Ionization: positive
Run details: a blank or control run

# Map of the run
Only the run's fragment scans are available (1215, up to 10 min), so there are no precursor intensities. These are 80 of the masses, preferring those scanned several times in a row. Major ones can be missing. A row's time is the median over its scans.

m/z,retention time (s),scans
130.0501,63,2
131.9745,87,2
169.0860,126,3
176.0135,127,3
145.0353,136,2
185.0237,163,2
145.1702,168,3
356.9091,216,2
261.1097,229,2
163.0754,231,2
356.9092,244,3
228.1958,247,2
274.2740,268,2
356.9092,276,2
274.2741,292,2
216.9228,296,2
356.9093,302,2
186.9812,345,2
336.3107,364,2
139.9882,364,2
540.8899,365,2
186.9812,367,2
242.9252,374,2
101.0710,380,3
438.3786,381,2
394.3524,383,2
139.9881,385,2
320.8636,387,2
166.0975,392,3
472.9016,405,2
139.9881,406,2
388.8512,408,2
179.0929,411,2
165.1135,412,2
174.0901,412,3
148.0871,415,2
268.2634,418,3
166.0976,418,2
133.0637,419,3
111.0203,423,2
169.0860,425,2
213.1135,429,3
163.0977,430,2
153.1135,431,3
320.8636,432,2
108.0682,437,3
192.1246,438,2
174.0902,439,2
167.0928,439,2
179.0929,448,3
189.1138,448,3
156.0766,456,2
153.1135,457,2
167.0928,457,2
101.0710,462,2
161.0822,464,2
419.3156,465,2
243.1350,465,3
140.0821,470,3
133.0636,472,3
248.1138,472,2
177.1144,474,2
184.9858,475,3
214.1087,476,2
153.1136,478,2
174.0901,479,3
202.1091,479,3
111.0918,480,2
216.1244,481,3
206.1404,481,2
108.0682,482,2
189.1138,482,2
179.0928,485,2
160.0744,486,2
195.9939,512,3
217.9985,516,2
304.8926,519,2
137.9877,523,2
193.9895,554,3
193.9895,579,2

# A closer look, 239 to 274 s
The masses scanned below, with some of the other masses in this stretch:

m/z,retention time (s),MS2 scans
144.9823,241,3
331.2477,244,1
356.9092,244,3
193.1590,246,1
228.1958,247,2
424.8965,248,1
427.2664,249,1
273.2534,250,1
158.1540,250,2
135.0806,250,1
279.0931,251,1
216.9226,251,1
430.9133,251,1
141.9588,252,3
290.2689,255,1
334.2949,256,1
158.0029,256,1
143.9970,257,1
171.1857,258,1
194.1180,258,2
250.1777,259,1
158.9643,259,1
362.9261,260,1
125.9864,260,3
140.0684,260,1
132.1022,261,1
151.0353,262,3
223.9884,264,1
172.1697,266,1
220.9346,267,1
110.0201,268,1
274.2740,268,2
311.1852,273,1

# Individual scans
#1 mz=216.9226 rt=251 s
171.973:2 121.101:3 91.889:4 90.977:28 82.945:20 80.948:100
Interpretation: Probably not a sample metabolite as such: salt cluster ion, C2O2ClF3Na3+. (p = 0.97)

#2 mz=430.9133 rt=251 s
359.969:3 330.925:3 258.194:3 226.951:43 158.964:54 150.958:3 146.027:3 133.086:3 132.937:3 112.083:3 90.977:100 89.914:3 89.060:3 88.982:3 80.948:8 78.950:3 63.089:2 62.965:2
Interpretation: Reads as salt cluster ion. (p = 0.84)

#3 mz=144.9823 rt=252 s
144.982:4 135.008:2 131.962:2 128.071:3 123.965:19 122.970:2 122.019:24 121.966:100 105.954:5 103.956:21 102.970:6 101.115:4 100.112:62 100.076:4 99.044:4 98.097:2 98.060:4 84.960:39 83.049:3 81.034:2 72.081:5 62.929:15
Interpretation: Reads as inorganic or metal-containing ion. This scan alone may not settle the call. (p = 0.78)

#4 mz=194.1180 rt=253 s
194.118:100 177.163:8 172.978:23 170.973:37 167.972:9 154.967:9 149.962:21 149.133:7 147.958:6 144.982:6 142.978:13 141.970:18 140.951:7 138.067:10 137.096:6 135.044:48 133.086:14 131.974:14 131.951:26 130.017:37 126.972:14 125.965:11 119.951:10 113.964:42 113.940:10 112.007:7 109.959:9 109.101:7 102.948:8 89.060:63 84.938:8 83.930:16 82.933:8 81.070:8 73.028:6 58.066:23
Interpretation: The ion is C11H16NO2+. This scan alone may not settle the call. Some main peaks are unassigned, so the spectrum may be mixed.

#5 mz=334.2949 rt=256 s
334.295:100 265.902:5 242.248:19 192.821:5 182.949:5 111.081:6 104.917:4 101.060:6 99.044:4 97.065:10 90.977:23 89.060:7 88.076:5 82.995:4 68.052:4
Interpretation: The ion is C18H40NO4+. This scan alone may not settle the call. (p = 0.94).
Fragment ions: 88.076 = C4H10NO+; 97.065 = C6H9O+; 99.044 = C5H7O2+; 101.060 = C5H9O2+; 111.081 = C7H11O+; 242.248 = C15H32NO+ (loss of C3H8O3); 334.295 = C18H40NO4+ precursor
Possible structures for C18H40NO4 [M]+ (probability): CCCCCCCCCCCC[N+](CO)(CCO)CC(O)CO (in silico): 0.07; CCCCCCCCCCCC[N+](CCO)(CCO)CC(O)O (in silico): 0.05; other: 0.88

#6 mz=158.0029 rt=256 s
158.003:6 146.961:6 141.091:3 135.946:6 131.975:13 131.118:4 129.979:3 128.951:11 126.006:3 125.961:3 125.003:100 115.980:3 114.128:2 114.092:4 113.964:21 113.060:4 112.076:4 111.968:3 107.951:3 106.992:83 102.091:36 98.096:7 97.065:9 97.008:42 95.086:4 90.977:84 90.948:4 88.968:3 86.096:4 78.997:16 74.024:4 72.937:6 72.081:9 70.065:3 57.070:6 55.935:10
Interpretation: Unassigned.

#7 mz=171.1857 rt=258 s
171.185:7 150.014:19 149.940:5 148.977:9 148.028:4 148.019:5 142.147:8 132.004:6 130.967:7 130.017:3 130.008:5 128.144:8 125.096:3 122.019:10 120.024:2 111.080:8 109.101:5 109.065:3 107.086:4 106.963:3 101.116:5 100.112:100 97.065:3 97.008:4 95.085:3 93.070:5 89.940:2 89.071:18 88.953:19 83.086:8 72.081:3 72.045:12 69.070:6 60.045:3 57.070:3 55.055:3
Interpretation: C10H23N2+; most likely C10H22N2 as [M+H]+. No structure assigned. (p = 0.84).
Fragment ions: 69.070 = C5H9+ (loss of C5H14N2); 83.086 = C6H11+ (loss of C4H12N2); 93.070 = C7H9+; 100.112 = C6H14N+ (loss of C4H9N); 128.144 = C8H18N+ (loss of C2H5N); 171.185 = C10H23N2+ precursor

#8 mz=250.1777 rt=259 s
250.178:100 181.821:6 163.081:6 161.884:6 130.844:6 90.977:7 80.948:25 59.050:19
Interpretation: The ion is C13H25NNaO2+. This ion alone may not settle the call.

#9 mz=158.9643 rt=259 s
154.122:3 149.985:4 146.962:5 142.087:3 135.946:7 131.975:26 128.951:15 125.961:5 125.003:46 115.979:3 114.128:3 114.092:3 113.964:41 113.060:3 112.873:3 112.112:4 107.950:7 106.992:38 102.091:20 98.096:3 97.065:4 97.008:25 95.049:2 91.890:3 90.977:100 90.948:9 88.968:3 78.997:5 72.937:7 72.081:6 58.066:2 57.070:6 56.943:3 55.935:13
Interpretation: No annotation.

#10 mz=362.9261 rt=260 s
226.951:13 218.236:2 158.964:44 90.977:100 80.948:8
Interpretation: Reads as salt cluster ion. (p = 0.94)

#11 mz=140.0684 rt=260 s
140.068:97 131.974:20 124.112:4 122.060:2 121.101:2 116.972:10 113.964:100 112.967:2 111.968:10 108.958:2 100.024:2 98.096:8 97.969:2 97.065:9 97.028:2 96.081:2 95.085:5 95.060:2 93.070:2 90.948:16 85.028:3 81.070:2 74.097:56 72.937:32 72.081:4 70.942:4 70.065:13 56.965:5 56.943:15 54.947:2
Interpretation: Low-mass fragments fit 70.065 C4H8N+.

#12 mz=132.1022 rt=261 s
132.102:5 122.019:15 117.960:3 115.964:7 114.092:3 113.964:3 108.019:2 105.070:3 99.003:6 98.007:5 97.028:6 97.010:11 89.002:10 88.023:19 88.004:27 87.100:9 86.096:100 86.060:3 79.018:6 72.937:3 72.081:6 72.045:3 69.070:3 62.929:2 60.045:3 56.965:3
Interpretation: Tentatively Leucine, CC(C)CC(N)C(=O)O or a related isomer (C6H13NO2, [M+H]+). (p = 0.66). Likely class: Carboxylic acids and derivatives.
Fragment ions: 72.081 = C4H10N+ (loss of C2H4O2); 86.096 = C5H12N+ (loss of CH2O2); 132.102 = C6H14NO2+ precursor

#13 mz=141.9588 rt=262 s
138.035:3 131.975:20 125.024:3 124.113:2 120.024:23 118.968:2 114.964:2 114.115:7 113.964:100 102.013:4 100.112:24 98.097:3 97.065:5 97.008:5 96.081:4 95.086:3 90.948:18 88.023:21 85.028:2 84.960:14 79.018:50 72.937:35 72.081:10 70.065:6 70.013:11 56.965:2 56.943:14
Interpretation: Probably not a sample metabolite as such: iron adduct ion, FeC3H4NO2+. (p = 0.97)

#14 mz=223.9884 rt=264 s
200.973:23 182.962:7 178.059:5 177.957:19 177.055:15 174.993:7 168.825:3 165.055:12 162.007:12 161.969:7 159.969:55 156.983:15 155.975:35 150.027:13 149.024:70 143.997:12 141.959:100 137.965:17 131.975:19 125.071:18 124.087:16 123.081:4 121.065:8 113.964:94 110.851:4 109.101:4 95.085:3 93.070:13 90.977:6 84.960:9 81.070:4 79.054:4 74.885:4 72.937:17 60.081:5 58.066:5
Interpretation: Reads as inorganic or metal-containing ion. (p = 0.80)

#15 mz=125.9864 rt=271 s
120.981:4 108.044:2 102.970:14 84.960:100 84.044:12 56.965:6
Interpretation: Probably not a sample metabolite as such: calcium adduct ion, CaC3H4NO2+. (p = 0.65)

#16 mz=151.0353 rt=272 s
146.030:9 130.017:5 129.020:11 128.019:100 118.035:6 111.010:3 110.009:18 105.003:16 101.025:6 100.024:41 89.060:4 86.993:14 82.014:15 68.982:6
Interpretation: Probably not a sample metabolite as such: magnesium adduct ion, MgC5H7N2O2+. (p = 0.79)

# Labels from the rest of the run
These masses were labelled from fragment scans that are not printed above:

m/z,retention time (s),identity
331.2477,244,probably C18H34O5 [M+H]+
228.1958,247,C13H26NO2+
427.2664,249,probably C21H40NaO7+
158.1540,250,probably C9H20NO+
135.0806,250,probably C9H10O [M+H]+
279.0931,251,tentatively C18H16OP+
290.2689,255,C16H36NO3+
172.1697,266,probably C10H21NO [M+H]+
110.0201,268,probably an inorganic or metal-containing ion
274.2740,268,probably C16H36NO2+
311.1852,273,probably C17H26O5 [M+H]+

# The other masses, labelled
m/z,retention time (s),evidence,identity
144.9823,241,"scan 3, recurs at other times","probably an inorganic or metal-containing ion (perhaps background, or a peak's tail)"
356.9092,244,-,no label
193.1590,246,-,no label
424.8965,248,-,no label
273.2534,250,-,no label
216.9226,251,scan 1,probably a salt cluster ion
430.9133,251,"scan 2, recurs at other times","probably a salt cluster ion (perhaps background, or a peak's tail)"
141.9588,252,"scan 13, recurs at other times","probably an iron adduct ion (perhaps background, or a peak's tail)"
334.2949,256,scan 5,probably C18H40NO4+
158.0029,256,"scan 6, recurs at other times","no label (perhaps background, or a peak's tail)"
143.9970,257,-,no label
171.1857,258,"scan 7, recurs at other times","probably C10H22N2 [M+H]+ (perhaps background, or a peak's tail)"
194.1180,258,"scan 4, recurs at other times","probably C11H16NO2+ (the spectrum may be mixed) (perhaps background, or a peak's tail)"
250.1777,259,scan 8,probably C13H25NNaO2+
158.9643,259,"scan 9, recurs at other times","no label (perhaps background, or a peak's tail)"
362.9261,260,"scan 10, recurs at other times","probably a salt cluster ion (perhaps background, or a peak's tail)"
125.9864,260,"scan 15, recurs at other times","probably a calcium adduct ion (perhaps background, or a peak's tail)"
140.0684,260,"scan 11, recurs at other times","no label (perhaps background, or a peak's tail)"
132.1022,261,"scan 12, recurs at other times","tentatively Leucine or an isomer, C6H13NO2 [M+H]+ (perhaps background, or a peak's tail)"
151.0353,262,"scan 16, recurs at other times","probably a magnesium adduct ion (perhaps background, or a peak's tail)"
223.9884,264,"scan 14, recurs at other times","probably an inorganic or metal-containing ion (perhaps background, or a peak's tail)"
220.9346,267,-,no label